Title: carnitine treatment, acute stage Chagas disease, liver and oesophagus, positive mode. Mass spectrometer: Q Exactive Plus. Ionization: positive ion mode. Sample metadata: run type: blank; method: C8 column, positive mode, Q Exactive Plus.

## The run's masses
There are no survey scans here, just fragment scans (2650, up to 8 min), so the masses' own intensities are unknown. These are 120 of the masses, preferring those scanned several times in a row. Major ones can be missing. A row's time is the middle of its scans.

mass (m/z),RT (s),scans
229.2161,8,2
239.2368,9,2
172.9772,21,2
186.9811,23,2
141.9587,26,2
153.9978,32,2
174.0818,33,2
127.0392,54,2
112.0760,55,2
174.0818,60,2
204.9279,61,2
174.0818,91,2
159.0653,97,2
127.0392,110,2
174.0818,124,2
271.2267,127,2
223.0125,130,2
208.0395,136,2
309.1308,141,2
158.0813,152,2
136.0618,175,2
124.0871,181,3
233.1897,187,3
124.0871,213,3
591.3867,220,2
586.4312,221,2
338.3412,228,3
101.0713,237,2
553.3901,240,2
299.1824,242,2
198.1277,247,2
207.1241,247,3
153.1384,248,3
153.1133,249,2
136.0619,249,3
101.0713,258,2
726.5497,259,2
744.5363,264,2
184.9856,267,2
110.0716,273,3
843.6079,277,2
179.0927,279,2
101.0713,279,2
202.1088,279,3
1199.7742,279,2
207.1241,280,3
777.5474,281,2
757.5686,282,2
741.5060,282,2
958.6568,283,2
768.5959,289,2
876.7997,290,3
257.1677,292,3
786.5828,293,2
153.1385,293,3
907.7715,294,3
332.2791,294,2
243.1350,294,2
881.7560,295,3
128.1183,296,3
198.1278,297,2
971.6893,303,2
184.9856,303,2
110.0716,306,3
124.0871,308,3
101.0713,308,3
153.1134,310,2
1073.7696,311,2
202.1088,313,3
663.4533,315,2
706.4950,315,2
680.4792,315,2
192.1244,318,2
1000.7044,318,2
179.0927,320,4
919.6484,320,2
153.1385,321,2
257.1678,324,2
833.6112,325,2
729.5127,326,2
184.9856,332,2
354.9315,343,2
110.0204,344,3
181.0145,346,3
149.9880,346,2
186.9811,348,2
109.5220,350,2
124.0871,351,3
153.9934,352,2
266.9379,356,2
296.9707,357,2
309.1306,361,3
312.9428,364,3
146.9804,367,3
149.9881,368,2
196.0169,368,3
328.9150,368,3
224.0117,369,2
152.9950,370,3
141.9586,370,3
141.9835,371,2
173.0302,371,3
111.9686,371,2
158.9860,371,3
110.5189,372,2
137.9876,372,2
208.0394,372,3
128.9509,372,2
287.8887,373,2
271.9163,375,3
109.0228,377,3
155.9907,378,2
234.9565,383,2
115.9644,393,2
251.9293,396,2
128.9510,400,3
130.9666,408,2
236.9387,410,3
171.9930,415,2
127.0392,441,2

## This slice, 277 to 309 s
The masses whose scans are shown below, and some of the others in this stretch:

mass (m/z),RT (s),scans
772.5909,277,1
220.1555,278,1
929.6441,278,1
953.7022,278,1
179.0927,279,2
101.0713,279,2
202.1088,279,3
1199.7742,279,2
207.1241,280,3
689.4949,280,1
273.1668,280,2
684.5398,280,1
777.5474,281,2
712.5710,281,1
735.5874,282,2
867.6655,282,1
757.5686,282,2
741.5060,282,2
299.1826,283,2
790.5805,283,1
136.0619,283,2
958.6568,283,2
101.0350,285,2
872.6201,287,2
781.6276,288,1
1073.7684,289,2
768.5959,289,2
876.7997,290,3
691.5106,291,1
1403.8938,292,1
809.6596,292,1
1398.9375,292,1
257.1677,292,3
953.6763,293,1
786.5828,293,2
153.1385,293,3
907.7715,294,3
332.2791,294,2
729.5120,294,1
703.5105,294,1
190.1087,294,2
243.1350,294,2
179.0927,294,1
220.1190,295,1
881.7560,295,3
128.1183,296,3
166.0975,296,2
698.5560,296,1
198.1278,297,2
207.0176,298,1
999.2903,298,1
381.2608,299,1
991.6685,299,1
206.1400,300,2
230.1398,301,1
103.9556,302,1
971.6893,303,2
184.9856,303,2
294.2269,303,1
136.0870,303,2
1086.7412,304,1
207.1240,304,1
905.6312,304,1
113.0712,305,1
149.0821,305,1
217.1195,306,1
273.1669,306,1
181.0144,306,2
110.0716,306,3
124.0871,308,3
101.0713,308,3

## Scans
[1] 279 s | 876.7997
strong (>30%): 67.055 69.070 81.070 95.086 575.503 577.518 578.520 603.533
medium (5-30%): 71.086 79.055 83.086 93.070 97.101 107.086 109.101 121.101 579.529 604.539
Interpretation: [M+NH4]+ of TG 52:2, C55H102O6 (rule-based lipid annotation).
Fragment ions:
  67.055 C5H7+
  69.070 C5H9+
  71.086 C5H11+
  79.055 C6H7+
  81.070 C6H9+
  83.086 C6H11+
  93.070 C7H9+
  95.086 C7H11+
  97.101 C7H13+
  107.086 C8H11+
  109.101 C8H13+
  121.101 C9H13+
  575.503 C37H67O4+
  577.518 C37H69O4+
  603.533 C39H71O4+

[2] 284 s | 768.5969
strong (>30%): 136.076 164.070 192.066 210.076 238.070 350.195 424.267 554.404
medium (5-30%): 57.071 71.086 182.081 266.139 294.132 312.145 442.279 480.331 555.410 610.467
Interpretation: Small ions: 71.086 C5H11+, 57.071 C4H9+.

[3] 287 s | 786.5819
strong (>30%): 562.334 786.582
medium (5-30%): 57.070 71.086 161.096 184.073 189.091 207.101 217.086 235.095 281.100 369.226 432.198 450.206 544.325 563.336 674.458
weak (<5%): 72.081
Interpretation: Small ions: 72.081 C4H10N+, 71.086 C5H11+, 57.070 C4H9+.

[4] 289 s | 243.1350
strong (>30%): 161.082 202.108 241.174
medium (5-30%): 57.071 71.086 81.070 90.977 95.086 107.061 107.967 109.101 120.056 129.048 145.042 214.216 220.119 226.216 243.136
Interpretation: The ion is C12H15N6+. This ion alone may not settle the call. Confidence 0.97.
Fragment ions:
  57.071 C4H9+
  71.086 C5H11+
  81.070 C6H9+
  95.086 C7H11+
  107.061 C6H7N2+
  109.101 C8H13+
  120.056 C6H6N3+
  161.082 C8H9N4+ (C4H6N2 lost)
  202.108 C10H12N5+ (C2H3N lost)
  243.136 C12H15N6+ precursor

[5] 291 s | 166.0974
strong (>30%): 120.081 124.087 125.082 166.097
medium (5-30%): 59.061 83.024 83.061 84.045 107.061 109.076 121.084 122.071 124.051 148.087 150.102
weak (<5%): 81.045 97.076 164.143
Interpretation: Likely formula C8H11N3O ([M+H]+, ion C8H12N3O+).

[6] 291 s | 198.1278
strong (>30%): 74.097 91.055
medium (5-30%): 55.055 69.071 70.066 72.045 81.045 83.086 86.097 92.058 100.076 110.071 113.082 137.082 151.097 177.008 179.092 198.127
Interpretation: The ion is C14H16N+. Confidence 1.00.
Fragment ions:
  55.055 C4H7+
  69.071 C5H9+
  70.066 C4H8N+
  83.086 C6H11+
  91.055 C7H7+
  198.127 C14H16N+ precursor

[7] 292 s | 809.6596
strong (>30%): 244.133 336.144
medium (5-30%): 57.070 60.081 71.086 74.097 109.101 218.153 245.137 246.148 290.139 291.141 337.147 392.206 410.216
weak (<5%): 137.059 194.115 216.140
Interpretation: Small ions: 109.101 C8H13+, 74.097 C4H12N+, 71.086 C5H11+, 60.081 C3H10N+, 57.070 C4H9+.

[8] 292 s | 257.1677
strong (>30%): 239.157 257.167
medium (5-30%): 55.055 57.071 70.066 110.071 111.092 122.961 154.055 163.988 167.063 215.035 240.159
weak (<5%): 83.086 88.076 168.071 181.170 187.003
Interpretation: Candidate ion formulas, none certain: C13H25N2OS+ 0.83. The first would be C13H24N2OS as [M+H]+. Assuming C13H25N2OS+: assigned ions: 239.157 C13H23N2S+, 181.170 C11H21N2+, 111.092 C6H11N2+, 70.066 C4H8N+, 57.071 C4H9+, 55.055 C4H7+. Precursor loses H2O to 239.157.

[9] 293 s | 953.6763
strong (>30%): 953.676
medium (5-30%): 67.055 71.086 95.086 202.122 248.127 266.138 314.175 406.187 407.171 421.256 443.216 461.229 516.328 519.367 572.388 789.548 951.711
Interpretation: Small ions: 95.086 C7H11+, 71.086 C5H11+, 67.055 C5H7+.

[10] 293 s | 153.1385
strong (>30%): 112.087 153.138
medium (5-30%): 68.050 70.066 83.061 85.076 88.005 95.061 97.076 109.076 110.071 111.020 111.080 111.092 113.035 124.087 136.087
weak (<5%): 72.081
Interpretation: The ion is C9H17N2+.

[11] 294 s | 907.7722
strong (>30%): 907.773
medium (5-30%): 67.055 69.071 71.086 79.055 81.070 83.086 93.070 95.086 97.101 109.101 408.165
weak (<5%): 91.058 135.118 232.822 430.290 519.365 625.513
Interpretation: Tentative composition C57H104NaO6+.
Fragment ions:
  67.055 C5H7+
  69.071 C5H9+
  71.086 C5H11+
  79.055 C6H7+
  81.070 C6H9+
  83.086 C6H11+
  93.070 C7H9+
  95.086 C7H11+
  97.101 C7H13+
  109.101 C8H13+
  135.118 C10H15+
  907.773 C57H104NaO6+ precursor

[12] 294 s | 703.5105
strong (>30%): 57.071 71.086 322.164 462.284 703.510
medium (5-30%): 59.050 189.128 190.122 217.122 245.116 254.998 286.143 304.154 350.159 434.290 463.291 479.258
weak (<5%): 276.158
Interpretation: Candidate ion formulas, none certain: C37H71N2O10+ 0.14. Small ions: 71.086 C5H11+, 59.050 C3H7O+, 57.071 C4H9+.

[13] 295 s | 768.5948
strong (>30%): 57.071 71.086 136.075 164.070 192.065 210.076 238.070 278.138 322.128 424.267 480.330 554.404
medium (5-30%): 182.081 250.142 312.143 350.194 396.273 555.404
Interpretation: Tentative composition C44H83NO7P+. This scan alone may not settle the call. Confidence 0.54.
Fragment ions:
  57.071 C4H9+
  71.086 C5H11+
  136.075 C8H10NO+
  164.070 C9H10NO2+
  182.081 C9H12NO3+
  192.065 C10H10NO3+
  210.076 C10H12NO4+
  278.138 C15H20NO4+
  555.404 C31H58NO5P+•

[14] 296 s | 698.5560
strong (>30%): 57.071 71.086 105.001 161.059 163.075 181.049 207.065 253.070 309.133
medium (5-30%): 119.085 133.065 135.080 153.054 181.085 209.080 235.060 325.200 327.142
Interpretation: Small ions: 119.085 C9H11+, 71.086 C5H11+, 57.071 C4H9+.

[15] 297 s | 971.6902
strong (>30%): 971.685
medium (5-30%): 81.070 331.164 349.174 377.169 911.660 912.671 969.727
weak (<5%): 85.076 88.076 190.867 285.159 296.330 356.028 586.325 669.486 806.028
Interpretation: Small ions: 88.076 C4H10NO+, 85.076 C4H9N2+, 81.070 C6H9+.

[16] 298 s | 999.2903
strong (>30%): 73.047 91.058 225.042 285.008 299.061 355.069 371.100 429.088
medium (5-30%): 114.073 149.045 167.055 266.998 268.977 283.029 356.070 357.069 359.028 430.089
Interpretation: Reads as siloxane background ion. Confidence 0.95.

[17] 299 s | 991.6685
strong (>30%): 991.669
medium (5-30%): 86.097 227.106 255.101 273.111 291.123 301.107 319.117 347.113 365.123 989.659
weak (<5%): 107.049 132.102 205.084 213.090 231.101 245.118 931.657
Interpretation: Small ions: 107.049 C7H7O+, 86.097 C5H12N+. Often a marker: 86.097 (leucine or isoleucine immonium); isomers are possible.

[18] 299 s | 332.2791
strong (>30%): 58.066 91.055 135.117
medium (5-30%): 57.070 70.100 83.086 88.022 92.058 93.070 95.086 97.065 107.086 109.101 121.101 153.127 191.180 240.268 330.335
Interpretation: Tentative composition C18H38NO4+. This spectrum alone may not be enough to confirm it. Confidence 0.57.
Fragment ions:
  57.070 C4H9+
  83.086 C6H11+
  91.055 C7H7+
  93.070 C7H9+
  95.086 C7H11+
  97.065 C6H9O+
  107.086 C8H11+
  109.101 C8H13+
  121.101 C9H13+
  135.117 C10H15+
  153.127 C10H17O+
  240.268 C16H34N+ (C2H4O4 lost)

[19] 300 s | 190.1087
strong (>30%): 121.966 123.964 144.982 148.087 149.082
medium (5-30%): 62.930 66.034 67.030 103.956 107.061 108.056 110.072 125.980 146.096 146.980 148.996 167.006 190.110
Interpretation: The ion is C9H12N5+. This scan alone may not settle the call. Much of the strong signal is not assigned to this ion.

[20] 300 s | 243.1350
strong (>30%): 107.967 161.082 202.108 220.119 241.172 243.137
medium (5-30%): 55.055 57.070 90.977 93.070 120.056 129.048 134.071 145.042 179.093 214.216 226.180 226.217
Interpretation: Small ions: 134.071 C7H8N3+, 93.070 C7H9+, 57.070 C4H9+, 55.055 C4H7+.

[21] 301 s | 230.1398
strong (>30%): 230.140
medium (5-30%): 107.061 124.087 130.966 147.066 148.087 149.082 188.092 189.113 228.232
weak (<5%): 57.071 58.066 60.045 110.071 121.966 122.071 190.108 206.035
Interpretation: The ion is C12H16N5+. This scan alone may not settle the call. Confidence 0.95.
Fragment ions:
  57.071 C4H9+
  58.066 C3H8N+
  107.061 C6H7N2+
  110.071 C5H8N3+
  122.071 C6H8N3+
  124.087 C6H10N3+
  147.066 C7H7N4+ (C5H9N lost)
  148.087 C8H10N3+ (C4H6N2 lost)
  149.082 C7H9N4+ (C5H7N lost)
  188.092 C9H10N5+ (C3H6 lost)
  189.113 C10H13N4+ (C2H3N lost)
  190.108 C9H12N5+ (C3H4 lost)
  230.140 C12H16N5+ precursor

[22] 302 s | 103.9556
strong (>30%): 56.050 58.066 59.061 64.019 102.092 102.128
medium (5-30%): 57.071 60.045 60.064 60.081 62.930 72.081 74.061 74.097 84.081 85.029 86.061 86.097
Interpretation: No annotation.

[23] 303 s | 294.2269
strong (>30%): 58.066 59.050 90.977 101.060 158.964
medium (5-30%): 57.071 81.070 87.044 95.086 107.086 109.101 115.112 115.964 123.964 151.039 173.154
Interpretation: Tentative composition C14H32NO5+. Confidence 0.82.
Fragment ions:
  57.071 C4H9+
  59.050 C3H7O+
  81.070 C6H9+
  87.044 C4H7O2+
  95.086 C7H11+
  101.060 C5H9O2+
  107.086 C8H11+
  109.101 C8H13+
  115.112 C7H15O+
  173.154 C10H21O2+

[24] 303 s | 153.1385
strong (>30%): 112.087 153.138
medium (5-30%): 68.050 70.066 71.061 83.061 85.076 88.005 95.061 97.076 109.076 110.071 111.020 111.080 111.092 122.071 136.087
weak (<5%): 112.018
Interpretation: The ion is C9H17N2+.

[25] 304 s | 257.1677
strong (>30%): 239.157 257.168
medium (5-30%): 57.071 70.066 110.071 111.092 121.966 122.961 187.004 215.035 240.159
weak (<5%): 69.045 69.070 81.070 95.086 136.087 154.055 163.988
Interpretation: Candidate ion formulas, none certain: C13H25N2OS+ 0.84. The first would be C13H24N2OS as [M+H]+. Assuming C13H25N2OS+: peaks explained: 239.157 C13H23N2S+, 111.092 C6H11N2+, 95.086 C7H11+, 70.066 C4H8N+, 57.071 C4H9+. Precursor loses H2O to 239.157.

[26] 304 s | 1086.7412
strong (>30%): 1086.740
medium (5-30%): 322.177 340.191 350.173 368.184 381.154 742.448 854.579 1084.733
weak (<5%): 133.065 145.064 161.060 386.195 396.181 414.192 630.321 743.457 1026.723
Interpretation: Precursor loses C2H4O2 to 1026.723.

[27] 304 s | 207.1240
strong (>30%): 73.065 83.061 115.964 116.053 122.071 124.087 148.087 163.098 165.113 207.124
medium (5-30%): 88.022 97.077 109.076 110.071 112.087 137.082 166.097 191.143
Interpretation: Tentative composition C10H15N4O+. Confidence 0.86.
Fragment ions:
  73.065 C4H9O+
  83.061 C4H7N2+
  97.077 C5H9N2+
  109.076 C6H9N2+ (C4H6N2O lost)
  110.071 C5H8N3+ (C5H7NO lost)
  112.087 C5H10N3+ (C5H5NO lost)
  122.071 C6H8N3+ (C4H7NO lost)
  124.087 C6H10N3+ (C4H5NO lost)
  137.082 C6H9N4+ (C4H6O lost)
  148.087 C8H10N3+ (C2H5NO lost)
  163.098 C8H11N4+ (C2H4O lost)
  165.113 C8H13N4+ (C2H2O lost)
  166.097 C8H12N3O+ (C2H3N lost)
  207.124 C10H15N4O+ precursor

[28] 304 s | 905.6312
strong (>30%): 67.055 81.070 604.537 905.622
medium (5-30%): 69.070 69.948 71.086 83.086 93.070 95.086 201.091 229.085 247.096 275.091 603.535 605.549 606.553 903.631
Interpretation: Small ions: 95.086 C7H11+, 93.070 C7H9+, 83.086 C6H11+, 81.070 C6H9+, 71.086 C5H11+, 69.070 C5H9+, 67.055 C5H7+.

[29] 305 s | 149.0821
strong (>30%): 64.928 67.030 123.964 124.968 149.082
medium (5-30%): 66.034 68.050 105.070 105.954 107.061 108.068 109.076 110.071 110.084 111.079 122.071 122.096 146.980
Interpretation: Tentative composition C7H9N4+.

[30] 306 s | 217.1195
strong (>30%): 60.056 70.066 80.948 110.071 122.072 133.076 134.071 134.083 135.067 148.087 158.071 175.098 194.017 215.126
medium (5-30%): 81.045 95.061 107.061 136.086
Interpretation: Tentative composition C10H13N6+. This spectrum alone may not be enough to confirm it. Confidence 0.74.
Fragment ions:
  70.066 C4H8N+
  81.045 C4H5N2+
  95.061 C5H7N2+
  107.061 C6H7N2+
  110.071 C5H8N3+
  122.072 C6H8N3+ (C4H5N3 lost)
  133.076 C8H9N2+ (C2H4N4 lost)
  134.071 C7H8N3+ (C3H5N3 lost)
  134.083 C8H10N2+•
  135.067 C6H7N4+ (C4H6N2 lost)
  136.086 C7H10N3+ (C3H3N3 lost)
  148.087 C8H10N3+ (C2H3N3 lost)
  158.071 C9H8N3+ (CH5N3 lost)
  175.098 C9H11N4+ (CH2N2 lost)

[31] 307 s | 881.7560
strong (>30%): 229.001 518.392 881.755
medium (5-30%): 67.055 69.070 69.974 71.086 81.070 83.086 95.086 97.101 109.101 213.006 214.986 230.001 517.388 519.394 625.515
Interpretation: Tentative composition C55H102NaO6+. Confidence 0.81. Class: Glycerolipids.
Fragment ions:
  67.055 C5H7+
  69.070 C5H9+
  71.086 C5H11+
  81.070 C6H9+
  83.086 C6H11+
  95.086 C7H11+
  97.101 C7H13+
  109.101 C8H13+
  625.515 C39H70NaO4+
  881.755 C55H102NaO6+ precursor

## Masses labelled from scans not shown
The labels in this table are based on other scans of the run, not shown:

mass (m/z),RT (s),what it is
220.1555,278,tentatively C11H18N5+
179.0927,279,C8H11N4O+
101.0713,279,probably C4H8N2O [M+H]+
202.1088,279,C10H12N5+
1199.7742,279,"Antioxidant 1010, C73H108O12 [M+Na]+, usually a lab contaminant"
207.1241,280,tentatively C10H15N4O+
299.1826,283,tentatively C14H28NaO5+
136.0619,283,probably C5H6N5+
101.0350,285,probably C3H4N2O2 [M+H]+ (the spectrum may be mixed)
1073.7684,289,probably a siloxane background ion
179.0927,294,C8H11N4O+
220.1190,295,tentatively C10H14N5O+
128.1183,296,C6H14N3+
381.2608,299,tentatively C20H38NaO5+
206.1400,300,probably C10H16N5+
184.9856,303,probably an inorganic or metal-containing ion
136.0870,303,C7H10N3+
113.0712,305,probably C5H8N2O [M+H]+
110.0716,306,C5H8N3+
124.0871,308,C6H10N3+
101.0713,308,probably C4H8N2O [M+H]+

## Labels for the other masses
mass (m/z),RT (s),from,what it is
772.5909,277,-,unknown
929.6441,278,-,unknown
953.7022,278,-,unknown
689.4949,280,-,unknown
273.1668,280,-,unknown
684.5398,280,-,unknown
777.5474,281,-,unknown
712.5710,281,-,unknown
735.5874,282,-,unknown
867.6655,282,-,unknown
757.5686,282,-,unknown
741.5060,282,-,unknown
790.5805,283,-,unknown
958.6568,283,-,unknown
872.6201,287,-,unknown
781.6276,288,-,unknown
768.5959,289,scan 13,tentatively C44H83NO7P+
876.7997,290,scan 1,"TG 52:2, C55H102O6 [M+NH4]+"
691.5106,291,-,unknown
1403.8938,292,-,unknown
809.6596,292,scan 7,unknown
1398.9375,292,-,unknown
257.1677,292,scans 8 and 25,unknown
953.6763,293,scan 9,unknown
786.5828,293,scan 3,unknown
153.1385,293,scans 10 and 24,probably C9H17N2+
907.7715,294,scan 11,tentatively C57H104NaO6+
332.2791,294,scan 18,tentatively C18H38NO4+
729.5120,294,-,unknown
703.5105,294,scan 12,unknown
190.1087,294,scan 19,probably C9H12N5+ (the spectrum may be mixed)
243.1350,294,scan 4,probably C12H15N6+
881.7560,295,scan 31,tentatively C55H102NaO6+
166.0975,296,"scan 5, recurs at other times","probably C8H11N3O [M+H]+ (perhaps background, or a peak's tail)"
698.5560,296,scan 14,unknown
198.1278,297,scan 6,C14H16N+
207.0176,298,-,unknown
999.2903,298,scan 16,probably a siloxane background ion
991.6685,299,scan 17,unknown
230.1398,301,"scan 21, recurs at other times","probably C12H16N5+ (perhaps background, or a peak's tail)"
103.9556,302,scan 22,unknown
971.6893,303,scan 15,unknown
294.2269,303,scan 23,tentatively C14H32NO5+
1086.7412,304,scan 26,unknown
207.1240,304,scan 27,tentatively C10H15N4O+
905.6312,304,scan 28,unknown
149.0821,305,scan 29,tentatively C7H9N4+
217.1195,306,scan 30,tentatively C10H13N6+
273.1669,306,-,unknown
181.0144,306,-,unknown